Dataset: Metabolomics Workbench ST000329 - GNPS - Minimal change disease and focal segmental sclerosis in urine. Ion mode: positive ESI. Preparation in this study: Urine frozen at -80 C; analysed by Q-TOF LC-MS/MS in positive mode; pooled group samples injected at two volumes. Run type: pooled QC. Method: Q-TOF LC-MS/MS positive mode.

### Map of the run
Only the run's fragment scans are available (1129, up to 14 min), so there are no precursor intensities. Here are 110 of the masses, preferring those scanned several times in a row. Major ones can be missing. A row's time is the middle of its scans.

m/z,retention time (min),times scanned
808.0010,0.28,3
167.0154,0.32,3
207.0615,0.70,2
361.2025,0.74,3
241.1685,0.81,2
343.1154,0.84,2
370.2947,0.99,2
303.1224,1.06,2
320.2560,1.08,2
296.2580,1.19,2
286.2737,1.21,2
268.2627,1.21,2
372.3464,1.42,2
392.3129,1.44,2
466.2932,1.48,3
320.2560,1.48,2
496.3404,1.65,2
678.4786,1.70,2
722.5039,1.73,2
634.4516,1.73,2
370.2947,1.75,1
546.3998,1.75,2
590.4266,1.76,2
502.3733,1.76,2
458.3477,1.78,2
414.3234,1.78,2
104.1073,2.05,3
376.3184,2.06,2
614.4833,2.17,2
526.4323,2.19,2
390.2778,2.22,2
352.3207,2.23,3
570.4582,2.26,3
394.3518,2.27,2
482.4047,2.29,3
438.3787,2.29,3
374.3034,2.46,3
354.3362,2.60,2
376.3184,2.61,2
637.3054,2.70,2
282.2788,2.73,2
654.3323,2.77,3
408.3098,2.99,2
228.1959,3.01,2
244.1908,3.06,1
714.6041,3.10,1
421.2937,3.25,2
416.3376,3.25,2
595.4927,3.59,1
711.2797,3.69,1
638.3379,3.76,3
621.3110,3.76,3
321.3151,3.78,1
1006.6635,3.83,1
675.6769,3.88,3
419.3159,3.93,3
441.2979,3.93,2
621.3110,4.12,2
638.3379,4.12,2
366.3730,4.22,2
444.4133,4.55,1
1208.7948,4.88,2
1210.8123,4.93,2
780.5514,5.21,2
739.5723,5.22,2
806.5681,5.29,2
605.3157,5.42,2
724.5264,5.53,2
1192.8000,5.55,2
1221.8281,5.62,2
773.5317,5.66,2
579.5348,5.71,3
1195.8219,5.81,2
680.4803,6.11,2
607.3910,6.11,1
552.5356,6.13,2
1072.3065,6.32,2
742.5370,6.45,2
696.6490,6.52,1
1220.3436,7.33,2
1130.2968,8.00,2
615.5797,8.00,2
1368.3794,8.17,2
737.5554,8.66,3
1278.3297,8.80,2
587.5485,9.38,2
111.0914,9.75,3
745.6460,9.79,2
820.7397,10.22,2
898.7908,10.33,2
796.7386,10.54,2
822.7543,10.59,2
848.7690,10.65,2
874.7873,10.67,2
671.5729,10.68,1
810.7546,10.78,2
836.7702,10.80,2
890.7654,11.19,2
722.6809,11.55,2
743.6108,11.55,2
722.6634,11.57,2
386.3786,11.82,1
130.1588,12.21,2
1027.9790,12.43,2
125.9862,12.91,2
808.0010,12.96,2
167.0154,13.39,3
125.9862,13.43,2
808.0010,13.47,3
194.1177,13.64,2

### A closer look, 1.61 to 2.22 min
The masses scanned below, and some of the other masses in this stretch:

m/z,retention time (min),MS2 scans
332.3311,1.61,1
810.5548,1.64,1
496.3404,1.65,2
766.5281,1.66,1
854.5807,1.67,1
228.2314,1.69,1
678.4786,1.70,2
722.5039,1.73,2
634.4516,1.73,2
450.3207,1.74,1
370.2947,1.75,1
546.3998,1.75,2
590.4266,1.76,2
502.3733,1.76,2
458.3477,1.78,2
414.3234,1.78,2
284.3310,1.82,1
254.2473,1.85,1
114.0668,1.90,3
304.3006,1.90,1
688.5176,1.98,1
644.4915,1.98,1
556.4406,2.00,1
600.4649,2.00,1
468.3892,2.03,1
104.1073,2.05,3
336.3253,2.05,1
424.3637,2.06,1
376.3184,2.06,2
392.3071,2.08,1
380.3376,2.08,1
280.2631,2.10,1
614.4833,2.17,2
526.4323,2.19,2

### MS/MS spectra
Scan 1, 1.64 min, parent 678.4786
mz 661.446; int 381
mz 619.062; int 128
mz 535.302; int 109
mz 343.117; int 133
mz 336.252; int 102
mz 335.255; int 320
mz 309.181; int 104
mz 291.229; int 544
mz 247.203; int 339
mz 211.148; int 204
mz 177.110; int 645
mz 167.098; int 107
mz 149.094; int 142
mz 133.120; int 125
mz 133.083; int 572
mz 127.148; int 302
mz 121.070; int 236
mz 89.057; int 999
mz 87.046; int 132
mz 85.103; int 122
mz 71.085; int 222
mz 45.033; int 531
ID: Ion formula probably C35H68NO11+. A better scan would help confirm this. Much of the strong signal is not assigned to this ion.

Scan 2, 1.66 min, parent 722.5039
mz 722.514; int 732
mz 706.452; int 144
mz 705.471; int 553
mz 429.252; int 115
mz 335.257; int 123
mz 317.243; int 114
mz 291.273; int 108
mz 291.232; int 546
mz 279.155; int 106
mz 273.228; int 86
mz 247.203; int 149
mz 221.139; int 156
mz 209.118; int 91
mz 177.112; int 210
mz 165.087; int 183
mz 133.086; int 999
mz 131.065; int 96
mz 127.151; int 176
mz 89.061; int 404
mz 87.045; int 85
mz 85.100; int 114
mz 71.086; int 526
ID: Likely CCCCCCCCCc1ccc(OCCOCCOCCOCCOCCOCCOCCOCCOCCOCCOCCO)cc1 (C37H68O12, [M+NH4]+).
Possible structures for C37H68O12 [M+NH4]+ (probability): CCCCCCCCCc1ccc(OCCOCCOCCOCCOCCOCCOCCOCCOCCOCCOCCO)cc1: 0.71 | CCCCCCC(C)(C)c1ccc(OCCOCCOCCOCCOCCOCCOCCOCCOCCOCCOCCO)cc1: 0.04 | something else: 0.25
Annotated peaks: 71.086 C5H11+ (*CCCCC) | 85.100 C6H13+ (*CCCCCC) | 133.086 C6H13O3+ (*CCOCCOCCO) | 177.112 C8H17O4+ (*CCOCCOCCOCCO) | 221.139 C13H19NO2+• | 291.232 C19H31O2+ (*CCOCCOc1ccc(CCCCCCCCC)cc1) | 335.257 C21H35O3+ (*CCOCCOCCOc1ccc(CCCCCCCCC)cc1)

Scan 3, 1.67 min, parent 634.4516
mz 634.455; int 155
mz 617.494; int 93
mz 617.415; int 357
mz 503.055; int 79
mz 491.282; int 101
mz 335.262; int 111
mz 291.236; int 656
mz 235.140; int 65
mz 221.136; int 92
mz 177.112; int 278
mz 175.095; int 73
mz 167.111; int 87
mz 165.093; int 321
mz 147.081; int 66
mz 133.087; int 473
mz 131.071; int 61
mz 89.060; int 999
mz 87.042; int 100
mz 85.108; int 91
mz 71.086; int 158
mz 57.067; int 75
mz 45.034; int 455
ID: Ion formula C33H64NO10+; adduct and structure open.
Annotated peaks: 45.034 C2H5O+ | 71.086 C5H11+ | 89.060 C4H9O2+ | 177.112 C8H17O4+ | 491.282 C24H43O10+ | 634.455 C33H64NO10+ precursor

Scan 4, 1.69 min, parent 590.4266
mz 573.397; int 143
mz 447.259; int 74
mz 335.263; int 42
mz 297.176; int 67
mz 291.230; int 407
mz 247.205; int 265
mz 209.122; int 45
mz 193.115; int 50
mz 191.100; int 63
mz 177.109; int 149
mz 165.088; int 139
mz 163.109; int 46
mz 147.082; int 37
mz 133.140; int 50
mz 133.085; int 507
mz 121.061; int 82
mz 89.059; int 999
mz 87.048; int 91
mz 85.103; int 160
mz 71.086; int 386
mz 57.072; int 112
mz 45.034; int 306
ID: [M+NH4]+ of C31H56O9; a weak lead is CCCCCCCCCc1ccc(OCCOCCOCCOCCOCCOCCOCCOCCO)cc1 or something close to it. Class: Phenol ethers.
Possible structures for C31H56O9 [M+NH4]+ (probability): CCCCCCCCCc1ccc(OCCOCCOCCOCCOCCOCCOCCOCCO)cc1: 0.30 | CCCCCCC(C)(C)c1ccc(OCCOCCOCCOCCOCCOCCOCCOCCO)cc1: 0.20 | something else: 0.50
Annotated peaks: 45.034 C2H5O+ | 247.205 C17H27O+ | 291.230 C19H31O2+ | 447.259 C22H39O9+ | 573.397 C31H57O9+

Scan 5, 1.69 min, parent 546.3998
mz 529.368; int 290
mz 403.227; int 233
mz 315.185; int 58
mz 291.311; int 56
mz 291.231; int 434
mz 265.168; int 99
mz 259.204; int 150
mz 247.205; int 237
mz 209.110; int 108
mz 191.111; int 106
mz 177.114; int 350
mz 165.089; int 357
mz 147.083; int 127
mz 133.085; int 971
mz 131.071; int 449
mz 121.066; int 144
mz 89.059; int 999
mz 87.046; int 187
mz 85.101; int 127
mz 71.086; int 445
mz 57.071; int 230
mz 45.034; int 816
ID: Ion formula C29H56NO8+; adduct and structure open. Class: Phenol ethers.
Annotated peaks: 45.034 C2H5O+ | 71.086 C5H11+ | 85.101 C6H13+ | 131.071 C6H11O3+ | 247.205 C17H27O+ | 259.204 C18H27O+ | 291.231 C19H31O2+

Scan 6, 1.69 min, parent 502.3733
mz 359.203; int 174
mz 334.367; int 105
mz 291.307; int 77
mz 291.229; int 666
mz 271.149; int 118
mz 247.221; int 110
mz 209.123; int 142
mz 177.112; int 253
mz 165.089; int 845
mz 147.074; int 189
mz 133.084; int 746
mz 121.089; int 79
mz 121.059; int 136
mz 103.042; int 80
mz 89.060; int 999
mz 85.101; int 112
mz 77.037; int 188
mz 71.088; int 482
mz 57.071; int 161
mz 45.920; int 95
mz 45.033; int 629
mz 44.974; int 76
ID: Ion formula probably C27H52NO7+. A better scan would help confirm this. Much of the strong signal is not assigned to this ion.

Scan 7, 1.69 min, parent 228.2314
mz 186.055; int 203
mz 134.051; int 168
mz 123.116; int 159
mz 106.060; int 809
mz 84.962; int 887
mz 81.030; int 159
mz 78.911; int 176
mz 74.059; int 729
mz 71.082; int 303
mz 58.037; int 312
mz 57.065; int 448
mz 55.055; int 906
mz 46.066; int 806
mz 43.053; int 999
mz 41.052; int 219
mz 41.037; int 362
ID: Small ions: 74.059 C3H8NO+, 55.055 C4H7+, 46.066 C2H8N+. No formula scored well. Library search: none.

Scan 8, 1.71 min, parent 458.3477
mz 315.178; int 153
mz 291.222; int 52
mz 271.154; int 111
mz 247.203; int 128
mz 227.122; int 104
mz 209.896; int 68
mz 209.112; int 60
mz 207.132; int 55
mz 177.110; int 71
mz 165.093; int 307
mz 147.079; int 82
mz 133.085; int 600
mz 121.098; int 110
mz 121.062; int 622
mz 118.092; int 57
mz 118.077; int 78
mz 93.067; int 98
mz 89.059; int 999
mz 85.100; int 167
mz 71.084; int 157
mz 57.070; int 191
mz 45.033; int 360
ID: [M+NH4]+ of C25H44O6; a weak lead is CCCCCCCCCc1ccc(OCCOCCOCCOCCOCCO)cc1 or something close to it.
Possible structures for C25H44O6 [M+NH4]+ (probability): CCCCCCCCCc1ccc(OCCOCCOCCOCCOCCO)cc1: 0.17 | CCCCCCC(C)(C)c1ccc(OCCOCCOCCOCCOCCO)cc1: 0.13 | something else: 0.70
Annotated peaks: 45.033 C2H5O+ | 57.070 C4H9+ | 147.079 C10H11O+ | 247.203 C17H27O+ | 271.154 C14H23O5+ | 315.178 C16H27O6+

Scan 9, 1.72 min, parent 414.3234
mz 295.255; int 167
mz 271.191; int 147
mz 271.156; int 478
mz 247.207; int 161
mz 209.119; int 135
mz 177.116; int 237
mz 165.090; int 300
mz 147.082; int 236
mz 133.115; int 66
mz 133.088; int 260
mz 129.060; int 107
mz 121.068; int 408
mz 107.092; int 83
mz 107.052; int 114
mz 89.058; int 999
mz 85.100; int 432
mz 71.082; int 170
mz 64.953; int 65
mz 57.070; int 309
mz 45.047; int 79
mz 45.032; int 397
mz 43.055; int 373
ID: Ion formula probably C23H44NO5+. A better scan would help confirm this.

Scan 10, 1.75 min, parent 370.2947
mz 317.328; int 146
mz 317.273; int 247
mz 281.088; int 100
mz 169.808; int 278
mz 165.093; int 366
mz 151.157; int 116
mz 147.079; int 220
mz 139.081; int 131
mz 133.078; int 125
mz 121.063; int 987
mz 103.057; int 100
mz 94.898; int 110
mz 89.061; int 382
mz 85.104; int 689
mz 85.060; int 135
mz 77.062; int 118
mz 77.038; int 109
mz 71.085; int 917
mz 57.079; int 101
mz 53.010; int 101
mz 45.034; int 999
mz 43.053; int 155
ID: Ion formula C21H40NO4+; adduct and structure open. Much of the strong signal is not assigned to this ion.

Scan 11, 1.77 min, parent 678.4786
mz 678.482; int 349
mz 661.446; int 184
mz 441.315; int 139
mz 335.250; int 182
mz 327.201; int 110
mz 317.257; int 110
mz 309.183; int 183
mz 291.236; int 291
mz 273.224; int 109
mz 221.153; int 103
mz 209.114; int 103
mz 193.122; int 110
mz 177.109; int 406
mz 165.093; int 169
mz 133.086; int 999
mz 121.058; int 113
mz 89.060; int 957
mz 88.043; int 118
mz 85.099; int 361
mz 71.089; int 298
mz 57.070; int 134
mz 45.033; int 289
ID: C35H68NO11+; most likely C35H64O11 as [M+NH4]+. No structure assigned. Class: Phenol ethers.
Possible structures for C35H64O11 [M+NH4]+ (probability): CCCCCCCCCc1ccc(OCCOCCOCCOCCOCCOCCOCCOCCOCCOCCO)cc1: 0.38 | CCCCCCCCCc1ccccc1OCCOCCOCCOCCOCCOCCOCCOCCOCCOCCO: 0.07 | CC(C)CCCCCCc1ccc(OCCOCCOCCOCCOCCOCCOCCOCCOCCOCCO)cc1: 0.03 | something else: 0.52
Annotated peaks: 45.033 C2H5O+ | 57.070 C4H9+ | 89.060 C4H9O2+ | 133.086 C6H13O3+ | 193.122 C12H17O2+ | 221.153 C14H21O2+ | 309.183 C21H25O2+ | 327.201 C14H31O8+ | 661.446 C35H65O11+ | 678.482 C35H68NO11+ precursor

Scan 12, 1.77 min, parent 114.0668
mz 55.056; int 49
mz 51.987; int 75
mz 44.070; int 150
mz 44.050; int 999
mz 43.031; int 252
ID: [M+H]+ of C4H7N3O; best candidate, uncertain: Creatinine, CN1CC(=O)NC1=N. A better scan would help confirm this.
Possible structures for C4H7N3O [M+H]+ (probability): Creatinine, CN1CC(=O)NC1=N: 0.66 | something else: 0.34
Annotated peaks: 44.050 C2H6N+

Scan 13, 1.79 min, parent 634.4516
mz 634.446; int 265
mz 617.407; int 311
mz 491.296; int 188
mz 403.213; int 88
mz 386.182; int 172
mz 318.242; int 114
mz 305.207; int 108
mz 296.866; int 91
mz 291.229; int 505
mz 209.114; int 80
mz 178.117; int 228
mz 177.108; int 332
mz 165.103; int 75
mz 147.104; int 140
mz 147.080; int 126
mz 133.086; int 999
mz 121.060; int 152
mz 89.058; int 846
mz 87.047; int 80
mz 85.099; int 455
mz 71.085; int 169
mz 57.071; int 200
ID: [M+NH4]+ of C33H60O10; best candidate, uncertain: Nonoxynol-9, CCCCCCCCCc1ccc(OCCOCCOCCOCCOCCOCCOCCOCCOCCO)cc1. Much of the strong signal is not assigned to this ion.

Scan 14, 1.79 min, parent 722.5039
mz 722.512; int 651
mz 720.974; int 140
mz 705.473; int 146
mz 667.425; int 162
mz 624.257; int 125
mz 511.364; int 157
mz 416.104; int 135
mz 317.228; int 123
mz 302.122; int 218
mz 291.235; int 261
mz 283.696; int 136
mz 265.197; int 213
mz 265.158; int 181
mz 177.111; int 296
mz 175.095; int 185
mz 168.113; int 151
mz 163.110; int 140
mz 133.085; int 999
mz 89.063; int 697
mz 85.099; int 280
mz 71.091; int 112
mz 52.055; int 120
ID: Precursor loses NH3 to 705.473. No formula scored well. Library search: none.

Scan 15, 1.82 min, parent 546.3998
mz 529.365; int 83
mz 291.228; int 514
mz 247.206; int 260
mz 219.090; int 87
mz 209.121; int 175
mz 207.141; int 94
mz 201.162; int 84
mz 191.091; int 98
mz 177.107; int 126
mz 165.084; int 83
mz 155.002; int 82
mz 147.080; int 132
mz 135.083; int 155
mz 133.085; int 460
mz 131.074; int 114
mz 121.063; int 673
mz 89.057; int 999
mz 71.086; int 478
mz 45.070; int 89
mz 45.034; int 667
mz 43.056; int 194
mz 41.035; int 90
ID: C29H56NO8+; most likely C29H52O8 as [M+NH4]+. No structure assigned.

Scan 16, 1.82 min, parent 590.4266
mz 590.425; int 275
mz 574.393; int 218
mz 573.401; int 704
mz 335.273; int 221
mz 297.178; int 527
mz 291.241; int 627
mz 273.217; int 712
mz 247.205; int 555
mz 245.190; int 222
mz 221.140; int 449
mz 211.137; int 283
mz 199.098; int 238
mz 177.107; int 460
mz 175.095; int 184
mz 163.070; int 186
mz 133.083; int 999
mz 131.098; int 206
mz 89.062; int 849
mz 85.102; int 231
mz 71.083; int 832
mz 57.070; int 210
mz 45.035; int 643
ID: Ion formula probably C31H60NO9+. Much of the strong signal is not assigned to this ion.

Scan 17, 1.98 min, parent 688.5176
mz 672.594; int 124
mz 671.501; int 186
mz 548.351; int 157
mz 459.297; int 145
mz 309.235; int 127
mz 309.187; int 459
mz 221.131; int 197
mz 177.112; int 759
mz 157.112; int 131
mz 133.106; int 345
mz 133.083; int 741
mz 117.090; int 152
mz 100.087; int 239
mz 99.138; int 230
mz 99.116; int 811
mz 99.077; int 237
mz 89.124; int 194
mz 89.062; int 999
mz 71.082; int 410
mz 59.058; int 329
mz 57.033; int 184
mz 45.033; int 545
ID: C34H74NO12+; most likely C34H70O12 as [M+NH4]+. No structure assigned. Much of the strong signal is not assigned to this ion.

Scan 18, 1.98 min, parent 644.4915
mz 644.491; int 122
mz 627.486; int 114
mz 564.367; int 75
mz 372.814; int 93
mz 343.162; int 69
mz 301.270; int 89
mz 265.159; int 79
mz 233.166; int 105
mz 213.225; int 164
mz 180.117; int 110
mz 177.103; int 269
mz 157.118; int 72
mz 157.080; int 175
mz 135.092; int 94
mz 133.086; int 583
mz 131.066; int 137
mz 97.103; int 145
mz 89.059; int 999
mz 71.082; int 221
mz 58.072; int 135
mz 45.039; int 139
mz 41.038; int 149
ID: Small ions: 133.086 C6H13O3+, 89.059 C4H9O2+, 41.038 C3H5+. Commonly read as 133.086 (polyethylene glycol unit), 89.059 (polyethylene glycol unit), though other structures fit. No formula scored well. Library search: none.

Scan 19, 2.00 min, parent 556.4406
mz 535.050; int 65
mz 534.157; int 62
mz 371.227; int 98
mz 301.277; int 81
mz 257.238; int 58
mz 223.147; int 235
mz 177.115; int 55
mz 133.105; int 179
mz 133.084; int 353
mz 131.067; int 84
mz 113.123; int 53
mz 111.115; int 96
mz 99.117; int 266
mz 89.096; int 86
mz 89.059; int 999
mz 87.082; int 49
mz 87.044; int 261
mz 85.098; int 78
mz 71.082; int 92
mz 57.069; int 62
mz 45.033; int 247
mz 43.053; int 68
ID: C28H62NO9+; most likely C28H58O9 as [M+NH4]+. No structure assigned.
Possible structures for C28H58O9 [M+NH4]+ (probability): Octaethylene glycol monododecyl ether, CCCCCCCCCCCCOCCOCCOCCOCCOCCOCCOCCOCCO: 0.49 | CCCCCCOCCOCCOCCOCCOCCOCCOCCOCCOCCCCCC: 0.05 | CCCCCCCOCCOCCOCCOCCOCCOCCOCCOCCOCCCCC: 0.04 | something else: 0.42
Annotated peaks: 45.033 C2H5O+ | 57.069 C4H9+ | 87.044 C4H7O2+ | 89.059 C4H9O2+ | 89.096 C5H13O+ | 133.084 C6H13O3+ | 223.147 C17H19+ | 371.227 C16H35O9+

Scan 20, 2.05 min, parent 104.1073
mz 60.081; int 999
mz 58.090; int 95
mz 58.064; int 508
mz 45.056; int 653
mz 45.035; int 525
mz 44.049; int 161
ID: [M]+, C5H14NO, C[N+](C)(C)CCO, Choline [level 2].
Annotated peaks: 44.049 C2H6N+ | 58.064 C3H8N+ dimethyliminium | 60.081 C3H10N+ protonated trimethylamine

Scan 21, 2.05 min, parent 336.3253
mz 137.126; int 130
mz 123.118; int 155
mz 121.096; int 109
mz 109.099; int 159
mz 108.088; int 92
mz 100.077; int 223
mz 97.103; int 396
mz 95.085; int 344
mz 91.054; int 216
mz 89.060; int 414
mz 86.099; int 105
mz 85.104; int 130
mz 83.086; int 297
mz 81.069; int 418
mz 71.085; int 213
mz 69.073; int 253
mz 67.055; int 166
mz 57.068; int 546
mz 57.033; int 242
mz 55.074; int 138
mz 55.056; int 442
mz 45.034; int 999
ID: Ion formula probably C22H42NO+. The call may need more than this one scan.

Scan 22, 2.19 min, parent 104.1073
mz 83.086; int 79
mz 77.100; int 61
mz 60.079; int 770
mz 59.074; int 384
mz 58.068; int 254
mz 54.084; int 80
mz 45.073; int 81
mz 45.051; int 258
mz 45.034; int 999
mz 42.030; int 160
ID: Ion formula probably C5H14NO+. A better scan would help confirm this. Much of the strong signal is not assigned to this ion.

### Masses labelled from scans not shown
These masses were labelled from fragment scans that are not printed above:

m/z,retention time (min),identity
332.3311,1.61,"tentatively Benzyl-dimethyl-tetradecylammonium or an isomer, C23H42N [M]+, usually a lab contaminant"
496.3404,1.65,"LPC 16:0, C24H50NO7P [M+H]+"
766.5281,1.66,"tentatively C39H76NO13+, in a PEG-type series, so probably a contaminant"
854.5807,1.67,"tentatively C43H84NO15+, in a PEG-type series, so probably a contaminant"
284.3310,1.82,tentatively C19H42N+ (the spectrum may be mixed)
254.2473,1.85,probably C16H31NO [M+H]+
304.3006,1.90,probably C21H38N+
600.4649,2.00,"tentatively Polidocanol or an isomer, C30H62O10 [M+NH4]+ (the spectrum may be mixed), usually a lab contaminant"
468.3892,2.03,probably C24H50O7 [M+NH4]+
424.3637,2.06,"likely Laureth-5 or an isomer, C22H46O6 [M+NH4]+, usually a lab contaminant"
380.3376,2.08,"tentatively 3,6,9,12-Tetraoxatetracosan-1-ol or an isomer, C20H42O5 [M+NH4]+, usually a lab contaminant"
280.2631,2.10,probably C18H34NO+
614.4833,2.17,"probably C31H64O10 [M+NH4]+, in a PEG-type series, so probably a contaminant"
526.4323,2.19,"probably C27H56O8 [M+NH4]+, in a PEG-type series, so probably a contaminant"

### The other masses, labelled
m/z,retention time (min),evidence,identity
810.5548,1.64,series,"probably an ethoxylated polymer, in a series with steps of C2H4O"
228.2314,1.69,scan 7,unknown
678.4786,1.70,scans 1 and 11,"probably C35H64O11 [M+NH4]+, in a PEG-type series, so probably a contaminant"
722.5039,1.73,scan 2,"likely CCCCCCCCCc1ccc(OCCOCCOCCOCCOCCOCCOCCOCCOCCOCCOCCO)cc1, C37H68O12 [M+NH4]+, usually a lab contaminant"
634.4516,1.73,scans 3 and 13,"tentatively Nonoxynol-9, C33H60O10 [M+NH4]+ (the spectrum may be mixed), usually a lab contaminant"
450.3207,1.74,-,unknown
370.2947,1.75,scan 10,probably C21H40NO4+ (the spectrum may be mixed)
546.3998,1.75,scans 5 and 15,"probably C29H52O8 [M+NH4]+, in a PEG-type series, so probably a contaminant"
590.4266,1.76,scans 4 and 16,"tentatively CCCCCCCCCc1ccc(OCCOCCOCCOCCOCCOCCOCCOCCO)cc1 or an isomer, C31H56O9 [M+NH4]+, usually a lab contaminant"
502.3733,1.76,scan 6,"tentatively C27H52NO7+ (the spectrum may be mixed), in a PEG-type series, so probably a contaminant"
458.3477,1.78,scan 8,"tentatively CCCCCCCCCc1ccc(OCCOCCOCCOCCOCCO)cc1 or an isomer, C25H44O6 [M+NH4]+, usually a lab contaminant"
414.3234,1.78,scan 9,tentatively C23H44NO5+
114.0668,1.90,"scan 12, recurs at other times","tentatively Creatinine, C4H7N3O [M+H]+ (perhaps background, or a peak's tail)"
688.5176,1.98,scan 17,probably C34H70O12 [M+NH4]+ (the spectrum may be mixed)
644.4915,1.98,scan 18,unknown
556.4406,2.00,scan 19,probably C28H58O9 [M+NH4]+
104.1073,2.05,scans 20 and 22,"putatively Choline, C5H14NO [M]+"
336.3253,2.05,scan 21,tentatively C22H42NO+
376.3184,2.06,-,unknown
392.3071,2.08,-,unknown